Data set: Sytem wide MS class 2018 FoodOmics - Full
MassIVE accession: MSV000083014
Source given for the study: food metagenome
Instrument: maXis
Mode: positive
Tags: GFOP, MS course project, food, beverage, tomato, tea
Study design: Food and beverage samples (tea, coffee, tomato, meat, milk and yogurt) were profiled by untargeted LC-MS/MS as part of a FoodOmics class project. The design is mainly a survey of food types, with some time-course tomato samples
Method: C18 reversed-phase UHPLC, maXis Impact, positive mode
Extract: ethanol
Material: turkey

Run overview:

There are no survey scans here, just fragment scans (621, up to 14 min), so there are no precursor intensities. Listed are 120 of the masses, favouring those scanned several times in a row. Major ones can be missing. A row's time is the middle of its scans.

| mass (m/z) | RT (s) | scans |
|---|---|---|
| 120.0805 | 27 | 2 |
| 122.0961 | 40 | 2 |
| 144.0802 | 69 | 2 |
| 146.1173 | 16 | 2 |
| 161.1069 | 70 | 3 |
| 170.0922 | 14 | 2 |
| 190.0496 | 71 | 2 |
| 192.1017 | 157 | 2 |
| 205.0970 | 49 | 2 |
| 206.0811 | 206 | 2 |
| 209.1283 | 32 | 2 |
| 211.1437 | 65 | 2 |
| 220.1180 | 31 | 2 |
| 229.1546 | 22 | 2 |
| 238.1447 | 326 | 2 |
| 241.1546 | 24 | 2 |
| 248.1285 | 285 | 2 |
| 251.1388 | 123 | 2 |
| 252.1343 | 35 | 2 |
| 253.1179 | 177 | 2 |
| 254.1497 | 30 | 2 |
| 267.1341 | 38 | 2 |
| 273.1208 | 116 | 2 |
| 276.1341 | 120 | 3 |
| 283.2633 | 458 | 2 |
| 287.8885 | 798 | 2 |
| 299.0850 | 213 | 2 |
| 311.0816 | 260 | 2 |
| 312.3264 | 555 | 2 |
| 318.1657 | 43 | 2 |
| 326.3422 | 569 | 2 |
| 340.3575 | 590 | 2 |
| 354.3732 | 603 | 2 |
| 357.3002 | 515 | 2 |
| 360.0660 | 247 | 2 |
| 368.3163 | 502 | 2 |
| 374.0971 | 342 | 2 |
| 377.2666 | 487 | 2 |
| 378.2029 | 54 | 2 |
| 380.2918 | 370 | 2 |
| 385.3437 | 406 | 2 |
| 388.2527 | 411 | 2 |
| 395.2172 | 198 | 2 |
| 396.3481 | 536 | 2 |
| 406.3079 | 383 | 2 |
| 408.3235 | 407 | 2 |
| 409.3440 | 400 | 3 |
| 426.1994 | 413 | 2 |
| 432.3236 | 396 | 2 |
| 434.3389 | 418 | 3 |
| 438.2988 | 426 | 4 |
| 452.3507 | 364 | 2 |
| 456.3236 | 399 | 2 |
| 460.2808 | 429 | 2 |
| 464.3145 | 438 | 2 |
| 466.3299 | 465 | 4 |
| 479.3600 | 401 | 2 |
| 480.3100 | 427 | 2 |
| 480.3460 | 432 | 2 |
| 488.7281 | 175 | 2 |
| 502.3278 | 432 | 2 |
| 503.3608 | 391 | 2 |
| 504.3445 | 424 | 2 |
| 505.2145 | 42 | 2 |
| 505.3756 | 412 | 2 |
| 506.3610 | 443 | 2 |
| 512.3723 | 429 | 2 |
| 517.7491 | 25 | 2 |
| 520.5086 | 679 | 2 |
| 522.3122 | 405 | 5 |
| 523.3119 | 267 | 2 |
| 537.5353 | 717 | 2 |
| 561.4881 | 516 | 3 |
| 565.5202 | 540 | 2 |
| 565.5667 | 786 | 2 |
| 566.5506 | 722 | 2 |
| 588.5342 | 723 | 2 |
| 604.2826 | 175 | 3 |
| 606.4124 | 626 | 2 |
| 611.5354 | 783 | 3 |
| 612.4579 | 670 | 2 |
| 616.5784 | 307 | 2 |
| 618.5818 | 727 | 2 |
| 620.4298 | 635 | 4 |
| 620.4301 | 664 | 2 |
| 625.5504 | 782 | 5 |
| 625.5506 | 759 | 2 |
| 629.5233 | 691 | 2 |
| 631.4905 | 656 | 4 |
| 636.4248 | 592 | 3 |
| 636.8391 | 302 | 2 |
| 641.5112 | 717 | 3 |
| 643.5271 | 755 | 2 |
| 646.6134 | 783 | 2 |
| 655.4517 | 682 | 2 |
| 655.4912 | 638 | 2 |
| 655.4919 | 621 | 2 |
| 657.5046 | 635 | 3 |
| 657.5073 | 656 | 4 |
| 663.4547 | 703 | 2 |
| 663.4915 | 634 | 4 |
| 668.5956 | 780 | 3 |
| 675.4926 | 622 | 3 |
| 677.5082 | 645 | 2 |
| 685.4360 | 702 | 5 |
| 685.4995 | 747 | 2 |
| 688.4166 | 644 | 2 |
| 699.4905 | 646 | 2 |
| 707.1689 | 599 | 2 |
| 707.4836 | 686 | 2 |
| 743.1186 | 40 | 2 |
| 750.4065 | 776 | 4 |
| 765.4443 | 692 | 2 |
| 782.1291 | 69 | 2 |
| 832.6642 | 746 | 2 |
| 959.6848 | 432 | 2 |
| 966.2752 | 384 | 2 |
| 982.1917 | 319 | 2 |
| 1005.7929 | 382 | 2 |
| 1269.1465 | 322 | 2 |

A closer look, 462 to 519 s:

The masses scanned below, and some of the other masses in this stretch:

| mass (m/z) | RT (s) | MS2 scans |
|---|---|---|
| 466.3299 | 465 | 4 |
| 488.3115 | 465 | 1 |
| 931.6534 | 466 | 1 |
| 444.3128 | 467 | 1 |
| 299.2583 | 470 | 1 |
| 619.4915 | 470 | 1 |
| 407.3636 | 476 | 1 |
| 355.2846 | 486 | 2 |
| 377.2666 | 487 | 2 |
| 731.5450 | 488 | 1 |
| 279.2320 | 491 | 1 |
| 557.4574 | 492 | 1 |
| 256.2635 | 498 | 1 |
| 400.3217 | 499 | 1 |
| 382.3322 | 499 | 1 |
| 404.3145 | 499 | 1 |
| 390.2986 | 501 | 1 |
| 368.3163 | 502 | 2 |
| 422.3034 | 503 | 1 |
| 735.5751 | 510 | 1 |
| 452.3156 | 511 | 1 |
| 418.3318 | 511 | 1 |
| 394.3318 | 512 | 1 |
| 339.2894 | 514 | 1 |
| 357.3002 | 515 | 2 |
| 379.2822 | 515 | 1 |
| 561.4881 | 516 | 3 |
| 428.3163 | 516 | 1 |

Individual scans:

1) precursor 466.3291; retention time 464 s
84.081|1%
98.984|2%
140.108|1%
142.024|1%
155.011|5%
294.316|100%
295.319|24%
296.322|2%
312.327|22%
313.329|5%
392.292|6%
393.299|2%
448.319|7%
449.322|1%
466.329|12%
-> Composition C23H49NO6P+; not identified further. Class: Glycerophospholipids.
Peaks: 155.011 C3H8O5P+; 294.316 C20H40N+; 312.327 C20H42NO+; 392.292 C20H43NO4P+; 448.319 C23H47NO5P+; 466.329 precursor

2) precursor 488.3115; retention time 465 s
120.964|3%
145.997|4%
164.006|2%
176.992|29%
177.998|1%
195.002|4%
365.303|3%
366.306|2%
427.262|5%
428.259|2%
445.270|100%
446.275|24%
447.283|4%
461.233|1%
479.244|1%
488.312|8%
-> Likely the lipid LPE O-18:1 (C23H48NO6P, [M+Na]+).
Peaks: 176.992 C3H7NaO5P+; 445.270 C21H43NaO6P+; 447.283 C21H45NaO6P+; 488.312 precursor

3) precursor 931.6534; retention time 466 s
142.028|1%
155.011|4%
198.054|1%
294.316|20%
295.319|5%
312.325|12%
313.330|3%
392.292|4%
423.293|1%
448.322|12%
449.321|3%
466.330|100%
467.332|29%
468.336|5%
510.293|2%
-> Elutes with scan 2, and the two masses fit one molecule, C23H48NO6P, as [M+Na]+ there and [2M+H]+ here. The ion is then C46H97N2O12P2+.
Peaks: 294.316 C20H40N+; 312.325 C20H42NO+; 448.322 C30H42NO2+

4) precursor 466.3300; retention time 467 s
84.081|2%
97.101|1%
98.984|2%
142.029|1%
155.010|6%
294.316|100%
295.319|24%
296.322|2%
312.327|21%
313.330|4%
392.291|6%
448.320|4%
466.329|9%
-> Elutes with scan 2, and together they fit one molecule, C23H48NO6P, as [M+Na]+ there and [M+H]+ here. The ion is then C23H49NO6P+.
Peaks: 155.010 C3H8O5P+; 294.316 C20H40N+; 312.327 C20H42NO+; 392.291 C20H43NO4P+; 448.320 C23H47NO5P+; 466.329 precursor

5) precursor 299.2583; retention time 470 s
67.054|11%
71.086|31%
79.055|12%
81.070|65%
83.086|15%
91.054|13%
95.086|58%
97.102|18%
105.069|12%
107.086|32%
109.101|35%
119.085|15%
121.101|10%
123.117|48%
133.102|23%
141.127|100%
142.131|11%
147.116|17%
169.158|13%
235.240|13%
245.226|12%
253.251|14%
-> [M+H]+ of C18H34O3; best candidate, uncertain: 10-Oxooctadecanoic acid, CCCCCCCCC(=O)CCCCCCCCC(=O)O. Class: Fatty Acyls.
Chance of each structure for C18H34O3 [M+H]+: 10-Oxooctadecanoic acid, CCCCCCCCC(=O)CCCCCCCCC(=O)O 65%; something else 35%
Peaks: 67.054 C5H7+; 71.086 C5H11+; 79.055 C6H7+; 81.070 C6H9+; 83.086 C6H11+; 91.054 C7H7+; 95.086 C7H11+; 97.102 C7H13+; 105.069 C8H9+; 107.086 C8H11+; 109.101 C8H13+; 119.085 C9H11+; 121.101 C9H13+; 123.117 C9H15+; 133.102 C10H13+; 141.127 C9H17O+; 147.116 C11H15+; 245.226 C18H29+; 253.251 C17H33O+

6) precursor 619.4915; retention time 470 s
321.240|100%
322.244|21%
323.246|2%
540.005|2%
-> Appears at about the same time as scan 5, and together they fit one molecule, C18H34O3, as [M+H]+ there and [2M+Na]+ here. That would make the ion C36H68NaO6+.
Peaks: 321.240 C18H34NaO3+

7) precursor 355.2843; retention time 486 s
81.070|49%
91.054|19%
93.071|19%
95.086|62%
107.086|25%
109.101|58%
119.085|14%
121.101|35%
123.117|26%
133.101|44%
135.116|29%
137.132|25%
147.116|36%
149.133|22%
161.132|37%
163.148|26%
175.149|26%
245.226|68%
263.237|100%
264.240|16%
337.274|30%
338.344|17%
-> Likely formula C21H38O4 ([M+H]+, ion C21H39O4+).
Peaks: 81.070 C6H9+; 91.054 C7H7+; 95.086 C7H11+; 107.086 C8H11+; 109.101 C8H13+; 119.085 C9H11+; 121.101 C9H13+; 123.117 C9H15+; 133.101 C10H13+; 135.116 C10H15+; 137.132 C10H17+; 147.116 C11H15+; 149.133 C11H17+; 161.132 C12H17+; 163.148 C12H19+; 245.226 C18H29+; 263.237 C18H31O+; 337.274 C21H37O3+

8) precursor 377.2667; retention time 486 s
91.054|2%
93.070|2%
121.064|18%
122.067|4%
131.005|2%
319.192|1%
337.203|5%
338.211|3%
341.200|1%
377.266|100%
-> Comes out with scan 7, and together they fit one molecule, C21H38O4, as [M+H]+ there and [M+Na]+ here. Likely the lipid MG 18:2 (C21H38O4, [M+Na]+). Another ion of the same compound would help confirm this.
Peaks: 91.054 C7H7+; 93.070 C7H9+; 121.064 C8H9O+; 377.266 precursor

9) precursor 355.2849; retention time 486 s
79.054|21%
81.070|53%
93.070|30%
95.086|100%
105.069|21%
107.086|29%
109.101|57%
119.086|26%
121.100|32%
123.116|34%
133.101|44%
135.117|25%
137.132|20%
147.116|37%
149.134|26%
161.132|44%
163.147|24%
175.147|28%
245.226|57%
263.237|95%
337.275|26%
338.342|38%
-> Elutes with scan 8, and together they fit one molecule, C21H38O4, as [M+Na]+ there and [M+H]+ here. That would make the ion C21H39O4+.
Peaks: 79.054 C6H7+; 81.070 C6H9+; 93.070 C7H9+; 95.086 C7H11+; 105.069 C8H9+; 107.086 C8H11+; 109.101 C8H13+; 119.086 C9H11+; 123.116 C9H15+; 133.101 C10H13+; 135.117 C10H15+; 137.132 C10H17+; 147.116 C11H15+; 161.132 C12H17+; 175.147 C13H19+; 245.226 C18H29+; 263.237 C18H31O+; 337.275 C21H37O3+

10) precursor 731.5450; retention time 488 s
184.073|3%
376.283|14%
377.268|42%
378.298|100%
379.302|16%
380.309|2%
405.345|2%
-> Elutes with scan 8, and together they fit one molecule, C21H38O4, as [M+Na]+ there and [2M+Na]+ here. That would make the ion C42H76NaO8+.
Peaks: 377.268 C23H37O4+

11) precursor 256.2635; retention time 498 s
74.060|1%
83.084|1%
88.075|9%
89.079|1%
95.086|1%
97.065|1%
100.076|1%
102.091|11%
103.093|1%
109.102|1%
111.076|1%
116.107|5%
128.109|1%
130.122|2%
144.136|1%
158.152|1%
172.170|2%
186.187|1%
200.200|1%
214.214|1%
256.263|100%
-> Likely Palmitamide, CCCCCCCCCCCCCCCC(N)=O or a close isomer (C16H33NO, [M+H]+). Class: Fatty Acyls.
Peaks: 74.060 C3H8NO+; 88.075 C4H10NO+; 95.086 C7H11+; 97.065 C6H9O+; 100.076 C5H10NO+; 102.091 C5H12NO+; 109.102 C8H13+; 116.107 C6H14NO+; 130.122 C7H16NO+; 172.170 C10H22NO+; 200.200 C12H26NO+; 256.263 precursor

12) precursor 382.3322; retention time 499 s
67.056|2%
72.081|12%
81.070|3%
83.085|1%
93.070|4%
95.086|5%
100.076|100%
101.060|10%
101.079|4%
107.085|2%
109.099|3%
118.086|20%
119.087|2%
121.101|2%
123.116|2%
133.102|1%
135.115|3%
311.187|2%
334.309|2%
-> A weak lead: FA 18:1 amide of valine, C23H43NO3, [M+H]+.
Peaks: 72.081 C4H10N+; 95.086 C7H11+; 100.076 C5H10NO+; 101.060 C5H9O2+; 118.086 C5H12NO2+

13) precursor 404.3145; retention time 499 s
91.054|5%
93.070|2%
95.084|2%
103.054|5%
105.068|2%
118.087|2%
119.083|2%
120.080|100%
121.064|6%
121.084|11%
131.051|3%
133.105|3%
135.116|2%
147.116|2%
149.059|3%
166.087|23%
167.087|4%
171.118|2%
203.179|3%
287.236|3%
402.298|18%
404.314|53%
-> Elutes with scan 12, and together they fit one molecule, C23H43NO3, as [M+H]+ there and [M+Na]+ here. Without that clue: Neutral formula C25H41NO3 ([M+H]+); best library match Phe-C16:0, SMILES CCCCCCCCCCCCCCCC(=O)NC(Cc1ccccc1)C(=O)O. Chain, branch and double-bond positions are not determined.
Peaks: 93.070 C7H9+; 103.054 C8H7+; 120.080 C8H10N+; 121.064 C8H9O+; 135.116 C10H15+; 149.059 C9H9O2+; 166.087 C9H12NO2+; 404.314 precursor

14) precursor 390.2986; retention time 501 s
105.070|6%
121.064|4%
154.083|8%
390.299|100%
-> Likely the lipid FA 16:1 amide of leucine (C22H41NO3, [M+Na]+). Another ion of the same compound would help confirm this.
Peaks: 105.070 C8H9+; 154.083 C6H13NNaO2+; 390.299 precursor

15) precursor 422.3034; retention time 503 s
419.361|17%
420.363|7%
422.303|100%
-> Composition C26H41NNaO2+; not identified further. Another ion of the same compound would help confirm this.

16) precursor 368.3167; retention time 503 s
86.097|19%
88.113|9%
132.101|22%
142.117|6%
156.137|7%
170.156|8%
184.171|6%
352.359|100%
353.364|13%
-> Elutes with scan 14, and the two masses fit one molecule, C22H41NO3, as [M+Na]+ there and [M+H]+ here. The ion is then C22H42NO3+.

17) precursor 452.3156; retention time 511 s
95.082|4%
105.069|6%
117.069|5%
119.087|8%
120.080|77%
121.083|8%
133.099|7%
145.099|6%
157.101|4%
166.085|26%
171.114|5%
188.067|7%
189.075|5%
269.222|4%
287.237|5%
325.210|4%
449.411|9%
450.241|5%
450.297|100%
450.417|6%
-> Low-mass fragments fit 120.080 C8H10N+, 105.069 C8H9+. Often a marker: 120.080 (phenylalanine immonium); isomers are possible. No confident formula. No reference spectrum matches.

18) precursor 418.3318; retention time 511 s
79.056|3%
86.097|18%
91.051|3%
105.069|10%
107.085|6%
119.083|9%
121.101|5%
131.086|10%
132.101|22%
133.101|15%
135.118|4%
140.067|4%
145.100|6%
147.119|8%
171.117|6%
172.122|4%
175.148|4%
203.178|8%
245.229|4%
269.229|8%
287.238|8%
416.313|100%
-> Likely the lipid FA 20:4 amide of leucine (C26H43NO3, [M+H]+).

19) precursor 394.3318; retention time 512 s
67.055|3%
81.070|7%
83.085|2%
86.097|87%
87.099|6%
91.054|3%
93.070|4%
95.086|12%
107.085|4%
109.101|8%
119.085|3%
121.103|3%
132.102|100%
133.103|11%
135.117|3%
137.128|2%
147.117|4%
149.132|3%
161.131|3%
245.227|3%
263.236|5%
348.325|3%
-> A weak lead: FA 18:2 amide of leucine, C24H43NO3, [M+H]+.
Peaks: 81.070 C6H9+; 86.097 C5H12N+; 93.070 C7H9+; 95.086 C7H11+; 109.101 C8H13+; 132.102 C6H14NO2+; 263.236 C18H31O+

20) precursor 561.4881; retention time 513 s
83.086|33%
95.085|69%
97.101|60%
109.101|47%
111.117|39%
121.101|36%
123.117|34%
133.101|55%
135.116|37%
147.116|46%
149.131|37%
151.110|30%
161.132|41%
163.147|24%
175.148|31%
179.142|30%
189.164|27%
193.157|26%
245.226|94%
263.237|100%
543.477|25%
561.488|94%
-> Composition C36H65O4+; not identified further. Class: Fatty Acyls.
Peaks: 83.086 C6H11+; 95.085 C7H11+; 97.101 C7H13+; 109.101 C8H13+; 111.117 C8H15+; 121.101 C9H13+; 123.117 C9H15+; 133.101 C10H13+; 147.116 C11H15+; 161.132 C12H17+; 175.148 C13H19+; 189.164 C14H21+; 245.226 C18H29+; 263.237 C18H31O+; 543.477 C36H63O3+; 561.488 precursor

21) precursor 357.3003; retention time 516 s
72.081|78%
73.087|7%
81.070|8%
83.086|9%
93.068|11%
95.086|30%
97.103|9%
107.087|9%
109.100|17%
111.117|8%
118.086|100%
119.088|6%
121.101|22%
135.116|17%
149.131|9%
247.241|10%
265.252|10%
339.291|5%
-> Composition C21H41O4+; not identified further. This scan alone may not settle the call. Some main peaks are unassigned, so the spectrum may be mixed.

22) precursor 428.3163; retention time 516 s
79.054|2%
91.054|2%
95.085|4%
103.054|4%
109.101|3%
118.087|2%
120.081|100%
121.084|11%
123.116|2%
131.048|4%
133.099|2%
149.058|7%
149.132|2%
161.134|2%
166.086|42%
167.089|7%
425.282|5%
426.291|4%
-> A weak lead: FA 18:2 amide of phenylalanine, C27H41NO3, [M+H]+.
Peaks: 103.054 C8H7+; 120.081 C8H10N+; 166.086 C9H12NO2+

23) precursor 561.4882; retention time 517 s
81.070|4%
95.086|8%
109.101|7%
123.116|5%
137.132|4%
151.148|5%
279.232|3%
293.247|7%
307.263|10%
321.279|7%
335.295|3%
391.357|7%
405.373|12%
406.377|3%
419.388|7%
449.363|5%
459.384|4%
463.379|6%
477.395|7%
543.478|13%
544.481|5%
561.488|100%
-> Composition C36H65O4+; not identified further. Class: Fatty Acyls.
Peaks: 81.070 C6H9+; 95.086 C7H11+; 109.101 C8H13+; 123.116 C9H15+; 137.132 C10H17+; 151.148 C11H19+; 279.232 C18H31O2+; 293.247 C19H33O2+; 307.263 C20H35O2+; 321.279 C21H37O2+; 335.295 C22H39O2+; 391.357 C26H47O2+; 405.373 C27H49O2+; 419.388 C28H51O2+; 449.363 C28H49O4+; 459.384 C30H51O3+; 463.379 C29H51O4+; 477.395 C30H53O4+; 543.478 C36H63O3+; 561.488 precursor

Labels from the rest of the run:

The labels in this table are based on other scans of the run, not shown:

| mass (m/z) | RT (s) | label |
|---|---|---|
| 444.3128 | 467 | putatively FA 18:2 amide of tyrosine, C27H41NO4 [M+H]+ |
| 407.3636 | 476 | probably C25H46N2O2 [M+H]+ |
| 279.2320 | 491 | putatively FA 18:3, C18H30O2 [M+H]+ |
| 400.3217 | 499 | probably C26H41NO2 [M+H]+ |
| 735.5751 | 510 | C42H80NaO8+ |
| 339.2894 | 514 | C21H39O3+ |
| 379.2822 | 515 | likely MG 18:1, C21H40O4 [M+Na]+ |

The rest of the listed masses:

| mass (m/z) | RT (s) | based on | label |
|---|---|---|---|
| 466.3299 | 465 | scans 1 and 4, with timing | probably [M+H]+ of the molecule that gives 488.3115 (likely LPE O-18:1) |
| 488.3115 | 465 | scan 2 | likely LPE O-18:1, C23H48NO6P [M+Na]+ |
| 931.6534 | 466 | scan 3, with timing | probably [2M+H]+ of the molecule that gives 488.3115 (likely LPE O-18:1) |
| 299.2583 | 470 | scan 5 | tentatively 10-Oxooctadecanoic acid, C18H34O3 [M+H]+ |
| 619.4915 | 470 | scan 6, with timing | probably [2M+Na]+ of the molecule that gives 299.2583 (tentatively 10-Oxooctadecanoic acid) |
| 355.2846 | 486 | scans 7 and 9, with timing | probably [M+H]+ of the molecule that gives 377.2666 (likely MG 18:2) |
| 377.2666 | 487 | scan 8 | likely MG 18:2, C21H38O4 [M+Na]+ |
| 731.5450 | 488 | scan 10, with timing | probably [2M+Na]+ of the molecule that gives 377.2666 (likely MG 18:2) |
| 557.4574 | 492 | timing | probably [2M+H]+ of the molecule that gives 279.2320 (putatively FA 18:3) |
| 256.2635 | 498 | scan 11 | likely Palmitamide or an isomer, C16H33NO [M+H]+, usually a lab contaminant |
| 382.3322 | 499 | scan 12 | tentatively FA 18:1 amide of valine, C23H43NO3 [M+H]+ |
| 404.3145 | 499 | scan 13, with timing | putatively Phe-C16:0 or an isomer, C25H41NO3 [M+H]+, though it may just be [M+Na]+ of the molecule that gives 382.3322 (tentatively FA 18:1 amide of valine) |
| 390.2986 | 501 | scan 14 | likely FA 16:1 amide of leucine, C22H41NO3 [M+Na]+ |
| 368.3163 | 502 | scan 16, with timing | probably [M+H]+ of the molecule that gives 390.2986 (likely FA 16:1 amide of leucine) |
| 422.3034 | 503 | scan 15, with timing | probably [M+Na]+ of the molecule that gives 400.3217 (C26H41NO2) |
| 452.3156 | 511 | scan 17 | unknown |
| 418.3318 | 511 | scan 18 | likely FA 20:4 amide of leucine, C26H43NO3 [M+H]+ |
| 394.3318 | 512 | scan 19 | tentatively FA 18:2 amide of leucine, C24H43NO3 [M+H]+ |
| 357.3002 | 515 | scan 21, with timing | probably [M+H]+ of the molecule that gives 379.2822 (likely MG 18:1) |
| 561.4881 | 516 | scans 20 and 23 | C36H65O4+ |
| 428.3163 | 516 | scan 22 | tentatively FA 18:2 amide of phenylalanine, C27H41NO3 [M+H]+ |

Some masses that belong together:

- At 465 s, 3 masses probably come from one molecule, likely LPE O-18:1 (C23H48NO6P): 488.3115 [M+Na]+, 466.3299 [M+H]+ and 931.6534 [2M+H]+.
- At 470 s, 2 masses probably come from one molecule, tentatively 10-Oxooctadecanoic acid (C18H34O3): 299.2583 [M+H]+ and 619.4915 [2M+Na]+.
- At 487 s, 3 masses probably come from one molecule, likely MG 18:2 (C21H38O4): 377.2666 [M+Na]+, 355.2846 [M+H]+ and 731.5450 [2M+Na]+.
- At 491 s, 2 masses probably come from one molecule, putatively FA 18:3 (C18H30O2): 279.2320 [M+H]+ and 557.4574 [2M+H]+.
- At 499 s, 2 masses probably come from one molecule, C26H41NO2: 400.3217 [M+H]+ and 422.3034 [M+Na]+.
- At 501 s, 2 masses probably come from one molecule, likely FA 16:1 amide of leucine (C22H41NO3): 390.2986 [M+Na]+ and 368.3163 [M+H]+.
- At 515 s, 2 masses probably come from one molecule, likely MG 18:1 (C21H40O4): 379.2822 [M+Na]+ and 357.3002 [M+H]+.